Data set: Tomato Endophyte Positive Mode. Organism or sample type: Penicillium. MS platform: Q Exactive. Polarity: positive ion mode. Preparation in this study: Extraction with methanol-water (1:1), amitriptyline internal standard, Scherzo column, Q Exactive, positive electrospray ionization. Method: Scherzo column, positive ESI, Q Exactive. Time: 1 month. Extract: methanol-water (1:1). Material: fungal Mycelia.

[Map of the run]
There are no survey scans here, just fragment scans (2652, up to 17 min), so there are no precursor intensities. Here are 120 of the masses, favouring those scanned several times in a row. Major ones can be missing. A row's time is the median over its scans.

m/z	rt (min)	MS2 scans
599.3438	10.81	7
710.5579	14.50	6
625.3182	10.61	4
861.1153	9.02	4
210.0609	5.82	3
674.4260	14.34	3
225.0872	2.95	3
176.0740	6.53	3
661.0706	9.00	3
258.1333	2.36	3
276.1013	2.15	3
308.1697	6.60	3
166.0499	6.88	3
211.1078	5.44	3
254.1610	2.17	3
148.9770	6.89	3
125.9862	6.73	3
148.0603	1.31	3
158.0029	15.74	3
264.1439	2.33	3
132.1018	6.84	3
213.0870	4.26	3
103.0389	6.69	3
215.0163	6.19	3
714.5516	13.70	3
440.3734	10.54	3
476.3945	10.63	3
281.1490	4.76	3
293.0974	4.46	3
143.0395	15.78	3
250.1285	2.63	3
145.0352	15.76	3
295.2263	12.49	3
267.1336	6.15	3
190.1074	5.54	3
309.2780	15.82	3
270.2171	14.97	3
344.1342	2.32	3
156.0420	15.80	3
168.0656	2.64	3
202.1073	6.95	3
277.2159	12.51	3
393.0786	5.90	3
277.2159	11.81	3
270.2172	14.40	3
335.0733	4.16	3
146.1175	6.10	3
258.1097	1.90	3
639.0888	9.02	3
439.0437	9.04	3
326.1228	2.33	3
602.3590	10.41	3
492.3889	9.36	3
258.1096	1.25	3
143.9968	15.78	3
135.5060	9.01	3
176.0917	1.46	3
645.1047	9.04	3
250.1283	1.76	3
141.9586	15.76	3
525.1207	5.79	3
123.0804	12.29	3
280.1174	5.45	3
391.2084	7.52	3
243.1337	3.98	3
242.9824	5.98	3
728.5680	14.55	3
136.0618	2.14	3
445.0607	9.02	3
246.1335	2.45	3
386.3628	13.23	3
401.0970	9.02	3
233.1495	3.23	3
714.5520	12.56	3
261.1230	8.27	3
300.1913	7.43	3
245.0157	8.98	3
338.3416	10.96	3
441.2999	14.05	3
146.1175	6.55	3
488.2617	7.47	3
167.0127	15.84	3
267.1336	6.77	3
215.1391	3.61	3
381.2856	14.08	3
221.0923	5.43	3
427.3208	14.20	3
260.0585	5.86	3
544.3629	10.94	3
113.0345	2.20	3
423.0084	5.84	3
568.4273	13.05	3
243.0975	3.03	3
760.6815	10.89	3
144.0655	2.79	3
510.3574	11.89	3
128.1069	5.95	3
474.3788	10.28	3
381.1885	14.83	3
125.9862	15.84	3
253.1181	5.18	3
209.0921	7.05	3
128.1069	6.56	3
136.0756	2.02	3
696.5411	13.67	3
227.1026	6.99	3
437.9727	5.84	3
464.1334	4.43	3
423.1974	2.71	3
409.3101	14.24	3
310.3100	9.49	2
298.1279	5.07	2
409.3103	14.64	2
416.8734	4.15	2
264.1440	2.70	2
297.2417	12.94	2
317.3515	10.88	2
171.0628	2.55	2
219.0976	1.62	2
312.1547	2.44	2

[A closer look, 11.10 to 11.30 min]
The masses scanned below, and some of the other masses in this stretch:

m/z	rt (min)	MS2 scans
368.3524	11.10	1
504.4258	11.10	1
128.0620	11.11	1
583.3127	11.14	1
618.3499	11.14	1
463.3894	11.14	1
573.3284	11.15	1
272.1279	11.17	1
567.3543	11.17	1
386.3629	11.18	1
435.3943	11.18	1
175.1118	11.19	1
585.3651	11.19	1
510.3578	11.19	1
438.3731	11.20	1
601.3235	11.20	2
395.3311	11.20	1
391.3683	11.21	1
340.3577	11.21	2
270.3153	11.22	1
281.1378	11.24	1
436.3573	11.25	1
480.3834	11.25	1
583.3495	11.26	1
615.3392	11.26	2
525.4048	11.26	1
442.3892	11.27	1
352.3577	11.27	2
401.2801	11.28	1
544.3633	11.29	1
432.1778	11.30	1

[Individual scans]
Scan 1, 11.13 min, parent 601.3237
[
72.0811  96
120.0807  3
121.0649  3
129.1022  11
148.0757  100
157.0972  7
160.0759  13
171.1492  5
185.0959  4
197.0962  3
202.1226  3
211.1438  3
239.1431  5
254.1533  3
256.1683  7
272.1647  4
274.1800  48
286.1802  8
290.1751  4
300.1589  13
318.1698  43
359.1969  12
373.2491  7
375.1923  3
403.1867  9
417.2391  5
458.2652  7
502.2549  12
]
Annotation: Small ions: 157.0972 C7H13N2O2+, 129.1022 C6H13N2O+, 72.0811 C4H10N+. Ranked ion formulas (unconfirmed): C31H45N4O8+, score 0.11. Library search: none.

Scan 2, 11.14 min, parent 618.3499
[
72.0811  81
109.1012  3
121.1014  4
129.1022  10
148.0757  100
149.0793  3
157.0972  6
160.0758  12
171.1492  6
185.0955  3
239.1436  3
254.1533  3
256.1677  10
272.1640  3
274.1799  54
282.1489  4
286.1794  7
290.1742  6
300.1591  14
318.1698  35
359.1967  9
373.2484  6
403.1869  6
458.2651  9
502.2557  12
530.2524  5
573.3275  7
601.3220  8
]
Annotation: Tentative composition C31H48N5O8+.
Peaks: 601.3220 C31H45N4O8+ (NH3 lost); 573.3275 C30H45N4O7+ (CH3NO lost); 502.2557 C26H36N3O7+; 458.2651 C25H36N3O5+; 403.1869 C21H27N2O6+; 373.2484 C22H33N2O3+; 359.1967 C20H27N2O4+; 318.1698 C18H24NO4+; 300.1591 C18H22NO3+; 290.1742 C17H24NO3+; 286.1794 C18H24NO2+; 274.1799 C17H24NO2+; 171.1492 C9H19N2O+; 160.0758 C10H10NO+; 157.0972 C7H13N2O2+; 148.0757 C9H10NO+; 129.1022 C6H13N2O+; 72.0811 C4H10N+

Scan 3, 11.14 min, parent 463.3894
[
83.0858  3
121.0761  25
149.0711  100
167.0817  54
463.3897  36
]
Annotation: Tentative composition C28H51N2O3+.
Peaks: 463.3897 C28H51N2O3+ (precursor); 167.0817 C8H11N2O2+; 149.0711 C8H9N2O+; 121.0761 C7H9N2+

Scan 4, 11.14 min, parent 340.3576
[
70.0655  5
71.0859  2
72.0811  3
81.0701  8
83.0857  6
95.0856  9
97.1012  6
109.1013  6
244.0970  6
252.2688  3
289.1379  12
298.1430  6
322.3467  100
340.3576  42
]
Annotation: Tentatively the lipid SPB 22:1;O (C22H45NO, [M+H]+).
Peaks: 340.3576 C22H46NO+ (precursor); 322.3467 C22H44N+ (H2O lost); 109.1013 C8H13+; 97.1012 C7H13+; 95.0856 C7H11+; 83.0857 C6H11+; 81.0701 C6H9+; 70.0655 C4H8N+

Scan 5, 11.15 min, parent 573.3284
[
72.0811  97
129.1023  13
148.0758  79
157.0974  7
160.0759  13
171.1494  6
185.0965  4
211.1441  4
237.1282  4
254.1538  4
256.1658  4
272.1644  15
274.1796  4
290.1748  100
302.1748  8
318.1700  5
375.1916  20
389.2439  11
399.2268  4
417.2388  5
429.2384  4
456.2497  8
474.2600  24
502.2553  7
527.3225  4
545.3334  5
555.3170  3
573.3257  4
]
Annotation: C30H45N4O7+; most likely C30H44N4O7 as [M+H]+. No structure assigned.
Peaks: 573.3257 C30H45N4O7+ (precursor); 545.3334 C29H45N4O6+ (CO lost); 527.3225 C29H43N4O5+ (CH2O2 lost); 502.2553 C26H36N3O7+ (C4H9N lost); 474.2600 C25H36N3O6+ (C5H9NO lost); 456.2497 C25H34N3O5+; 429.2384 C24H33N2O5+; 417.2388 C23H33N2O5+; 389.2439 C22H33N2O4+; 375.1916 C20H27N2O5+; 318.1700 C18H24NO4+; 302.1748 C18H24NO3+; 290.1748 C17H24NO3+; 272.1644 C17H22NO2+; 256.1658 C12H22N3O3+; 237.1282 C17H17O+; 211.1441 C11H19N2O2+; 171.1494 C9H19N2O+; 160.0759 C10H10NO+; 157.0974 C7H13N2O2+; 148.0758 C9H10NO+; 129.1023 C6H13N2O+; 72.0811 C4H10N+

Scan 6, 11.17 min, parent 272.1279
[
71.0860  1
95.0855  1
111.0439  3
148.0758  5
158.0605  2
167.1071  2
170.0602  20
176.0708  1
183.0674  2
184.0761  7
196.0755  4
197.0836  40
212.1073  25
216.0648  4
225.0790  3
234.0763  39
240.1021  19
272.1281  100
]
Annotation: Tentative composition C16H18NO3+.
Peaks: 272.1281 C16H18NO3+ (precursor); 240.1021 C15H14NO2+ (CH4O lost); 216.0648 C12H10NO3+ (C4H8 lost); 212.1073 C14H14NO+ (C2H4O2 lost); 197.0836 C13H11NO+•; 196.0755 C13H10NO+ (C3H8O2 lost); 184.0761 C12H10NO+ (C4H8O2 lost); 170.0602 C11H8NO+; 167.1071 C10H15O2+; 158.0605 C10H8NO+; 148.0758 C9H10NO+; 111.0439 C6H7O2+

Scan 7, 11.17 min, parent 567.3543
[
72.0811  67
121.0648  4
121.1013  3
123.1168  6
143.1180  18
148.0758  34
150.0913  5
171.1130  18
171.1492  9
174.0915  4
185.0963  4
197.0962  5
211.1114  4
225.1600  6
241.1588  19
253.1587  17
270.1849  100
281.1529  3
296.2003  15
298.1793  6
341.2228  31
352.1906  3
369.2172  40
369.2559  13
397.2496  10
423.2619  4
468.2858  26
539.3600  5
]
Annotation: Small ions: 171.1492 C9H19N2O+, 171.1130 C8H15N2O2+, 143.1180 C7H15N2O+, 123.1168 C9H15+, 72.0811 C4H10N+. Ranked ion formulas (unconfirmed): C32H47N4O5+, score 0.09. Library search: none.

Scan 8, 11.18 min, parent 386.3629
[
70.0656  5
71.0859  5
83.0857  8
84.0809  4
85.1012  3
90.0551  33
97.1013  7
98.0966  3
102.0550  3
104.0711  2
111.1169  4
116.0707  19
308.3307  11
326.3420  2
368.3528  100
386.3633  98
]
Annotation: C23H48NO3+; most likely C23H47NO3 as [M+H]+. No structure assigned.
Peaks: 386.3633 C23H48NO3+ (precursor); 368.3528 C23H46NO2+ (H2O lost); 308.3307 C21H42N+ (C2H6O3 lost); 116.0707 C5H10NO2+; 97.1013 C7H13+; 90.0551 C3H8NO2+; 83.0857 C6H11+; 71.0859 C5H11+; 70.0656 C4H8N+

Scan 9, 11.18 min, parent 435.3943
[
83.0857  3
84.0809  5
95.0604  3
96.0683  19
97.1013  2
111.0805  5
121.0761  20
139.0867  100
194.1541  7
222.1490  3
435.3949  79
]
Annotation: Level 4: C27H50N2O2 | [M+H]+.
Peaks: 435.3949 C27H51N2O2+ (precursor); 194.1541 C12H20NO+; 139.0867 C7H11N2O+; 121.0761 C7H9N2+; 111.0805 C7H11O+; 84.0809 C5H10N+

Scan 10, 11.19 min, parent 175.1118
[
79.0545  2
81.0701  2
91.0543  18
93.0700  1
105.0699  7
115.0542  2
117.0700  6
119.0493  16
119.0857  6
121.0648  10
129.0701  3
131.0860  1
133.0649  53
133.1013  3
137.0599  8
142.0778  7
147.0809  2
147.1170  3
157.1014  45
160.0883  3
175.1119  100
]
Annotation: Composition C12H15O+; not identified further.
Peaks: 175.1119 C12H15O+ (precursor); 157.1014 C12H13+ (H2O lost); 147.1170 C11H15+ (CO lost); 142.0778 C11H10+•; 133.1013 C10H13+ (C2H2O lost); 133.0649 C9H9O+ (C3H6 lost); 129.0701 C10H9+ (C2H6O lost); 121.0648 C8H9O+ (C4H6 lost); 119.0857 C9H11+ (C3H4O lost); 119.0493 C8H7O+ (C4H8 lost); 117.0700 C9H9+ (C3H6O lost); 105.0699 C8H9+ (C4H6O lost); 91.0543 C7H7+ (C5H8O lost); 81.0701 C6H9+ (C6H6O lost)

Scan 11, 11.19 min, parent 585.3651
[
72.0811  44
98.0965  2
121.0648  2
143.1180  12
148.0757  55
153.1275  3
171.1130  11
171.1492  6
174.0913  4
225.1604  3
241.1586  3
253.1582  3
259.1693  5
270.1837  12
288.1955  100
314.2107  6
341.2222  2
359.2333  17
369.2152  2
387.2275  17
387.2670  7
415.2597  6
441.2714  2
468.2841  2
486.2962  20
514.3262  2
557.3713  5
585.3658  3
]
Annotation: Tentative composition C32H49N4O6+.
Peaks: 585.3658 C32H49N4O6+ (precursor); 557.3713 C31H49N4O5+ (CO lost); 486.2962 C27H40N3O5+ (C5H9NO lost); 415.2597 C24H35N2O4+; 387.2275 C22H31N2O4+; 359.2333 C21H31N2O3+; 314.2107 C20H28NO2+; 288.1955 C18H26NO2+; 259.1693 C17H23O2+; 171.1492 C9H19N2O+; 171.1130 C8H15N2O2+; 148.0757 C9H10NO+; 143.1180 C7H15N2O+; 72.0811 C4H10N+

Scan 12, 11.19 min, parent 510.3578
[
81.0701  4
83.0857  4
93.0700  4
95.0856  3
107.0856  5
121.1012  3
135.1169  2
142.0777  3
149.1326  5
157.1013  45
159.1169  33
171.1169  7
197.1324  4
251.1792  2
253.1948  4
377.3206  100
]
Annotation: Tentative composition C32H48NO4+.
Peaks: 377.3206 C28H41+; 171.1169 C13H15+; 159.1169 C12H15+; 157.1013 C12H13+; 149.1326 C11H17+; 107.0856 C8H11+; 93.0700 C7H9+; 83.0857 C6H11+

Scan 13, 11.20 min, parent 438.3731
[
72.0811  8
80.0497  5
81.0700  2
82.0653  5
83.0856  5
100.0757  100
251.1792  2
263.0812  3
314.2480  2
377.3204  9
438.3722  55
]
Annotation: Ion C30H48NO+; neutral C30H47NO, RDBE 8; structure open.
Peaks: 438.3722 C30H48NO+ (precursor); 377.3204 C28H41+ (C2H7NO lost); 100.0757 C5H10NO+; 83.0856 C6H11+; 82.0653 C5H8N+; 80.0497 C5H6N+; 72.0811 C4H10N+

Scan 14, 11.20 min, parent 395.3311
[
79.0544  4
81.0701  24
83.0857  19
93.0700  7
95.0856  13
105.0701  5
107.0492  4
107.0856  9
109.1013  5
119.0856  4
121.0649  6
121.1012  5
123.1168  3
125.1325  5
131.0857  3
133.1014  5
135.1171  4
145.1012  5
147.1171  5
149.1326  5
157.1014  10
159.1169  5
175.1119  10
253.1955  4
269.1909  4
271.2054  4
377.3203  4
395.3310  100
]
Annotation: Tentative composition C28H43O+.
Peaks: 395.3310 C28H43O+ (precursor); 377.3203 C28H41+ (H2O lost); 271.2054 C19H27O+; 269.1909 C19H25O+; 253.1955 C19H25+; 175.1119 C12H15O+; 159.1169 C12H15+; 157.1014 C12H13+; 149.1326 C11H17+; 147.1171 C11H15+; 145.1012 C11H13+; 135.1171 C10H15+; 133.1014 C10H13+; 131.0857 C10H11+; 125.1325 C9H17+; 123.1168 C9H15+; 121.1012 C9H13+; 121.0649 C8H9O+; 119.0856 C9H11+; 109.1013 C8H13+; 107.0856 C8H11+; 107.0492 C7H7O+; 105.0701 C8H9+; 95.0856 C7H11+; 93.0700 C7H9+; 83.0857 C6H11+; 81.0701 C6H9+; 79.0544 C6H7+

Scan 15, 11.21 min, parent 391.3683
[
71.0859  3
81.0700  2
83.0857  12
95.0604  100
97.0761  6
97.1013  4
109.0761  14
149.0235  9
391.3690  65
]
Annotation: Formula only (level 4): C25H46N2O, [M+H]+.
Peaks: 391.3690 C25H47N2O+ (precursor); 109.0761 C6H9N2+; 97.0761 C5H9N2+; 95.0604 C5H7N2+; 83.0857 C6H11+

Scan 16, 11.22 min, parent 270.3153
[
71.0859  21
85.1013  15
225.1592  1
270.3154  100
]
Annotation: Composition C18H40N+; not identified further.
Peaks: 270.3154 C18H40N+ (precursor); 85.1013 C6H13+; 71.0859 C5H11+

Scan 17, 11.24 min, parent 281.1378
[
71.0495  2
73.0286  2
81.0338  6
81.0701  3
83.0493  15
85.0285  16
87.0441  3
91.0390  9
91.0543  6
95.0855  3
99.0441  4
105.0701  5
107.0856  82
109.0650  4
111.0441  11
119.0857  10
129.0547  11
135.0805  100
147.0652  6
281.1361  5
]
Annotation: Composition C15H21O5+; not identified further.
Candidates for C15H22O6 [M+H-H2O]+, with the chance of each: Cc1ccc(C2OC(CO)C(O)C(C(O)CO)O2)cc1C (9%); Cc1ccc(C2OCC(O)C(C(O)C(O)CO)O2)c(C)c1 (5%); none of these (86%)
Peaks: 281.1361 C15H21O5+ (precursor); 147.0652 C6H11O4+; 135.0805 C9H11O+; 129.0547 C6H9O3+; 119.0857 C9H11+; 111.0441 C6H7O2+; 109.0650 C7H9O+; 107.0856 C8H11+; 105.0701 C8H9+; 99.0441 C5H7O2+; 91.0543 C7H7+; 91.0390 C3H7O3+; 85.0285 C4H5O2+; 83.0493 C5H7O+; 81.0338 C5H5O+

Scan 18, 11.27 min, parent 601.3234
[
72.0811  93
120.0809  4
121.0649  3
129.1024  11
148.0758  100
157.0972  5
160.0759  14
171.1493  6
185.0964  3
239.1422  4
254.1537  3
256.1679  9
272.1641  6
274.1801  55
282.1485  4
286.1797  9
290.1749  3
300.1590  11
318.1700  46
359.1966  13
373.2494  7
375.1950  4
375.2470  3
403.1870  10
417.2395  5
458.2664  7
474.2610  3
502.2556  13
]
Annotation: Small ions: 171.1493 C9H19N2O+, 157.0972 C7H13N2O2+, 129.1024 C6H13N2O+, 72.0811 C4H10N+. Ranked ion formulas (unconfirmed): C31H45N4O8+, score 0.13. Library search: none.

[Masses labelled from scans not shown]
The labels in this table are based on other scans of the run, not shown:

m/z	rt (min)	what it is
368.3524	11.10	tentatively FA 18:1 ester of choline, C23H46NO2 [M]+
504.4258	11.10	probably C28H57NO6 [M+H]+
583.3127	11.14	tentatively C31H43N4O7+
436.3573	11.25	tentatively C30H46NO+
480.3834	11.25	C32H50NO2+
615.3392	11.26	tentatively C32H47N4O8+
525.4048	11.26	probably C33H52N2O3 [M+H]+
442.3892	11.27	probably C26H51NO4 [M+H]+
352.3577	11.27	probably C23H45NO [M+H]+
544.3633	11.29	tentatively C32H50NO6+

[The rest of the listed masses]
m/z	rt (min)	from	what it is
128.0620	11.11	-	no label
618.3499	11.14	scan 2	tentatively C31H48N5O8+
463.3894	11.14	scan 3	tentatively C28H51N2O3+
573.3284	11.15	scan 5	probably C30H44N4O7 [M+H]+
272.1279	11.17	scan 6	tentatively C16H18NO3+
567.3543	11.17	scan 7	no label
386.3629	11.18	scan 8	probably C23H47NO3 [M+H]+
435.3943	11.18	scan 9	probably C27H50N2O2 [M+H]+
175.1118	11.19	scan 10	C12H15O+
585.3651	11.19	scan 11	tentatively C32H49N4O6+
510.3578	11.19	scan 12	tentatively C32H48NO4+
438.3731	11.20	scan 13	C30H48NO+
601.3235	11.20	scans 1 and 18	no label
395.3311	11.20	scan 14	tentatively C28H43O+
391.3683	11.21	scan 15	probably C25H46N2O [M+H]+
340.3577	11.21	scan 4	tentatively SPB 22:1;O, C22H45NO [M+H]+
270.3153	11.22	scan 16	C18H40N+
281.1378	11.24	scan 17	C15H21O5+
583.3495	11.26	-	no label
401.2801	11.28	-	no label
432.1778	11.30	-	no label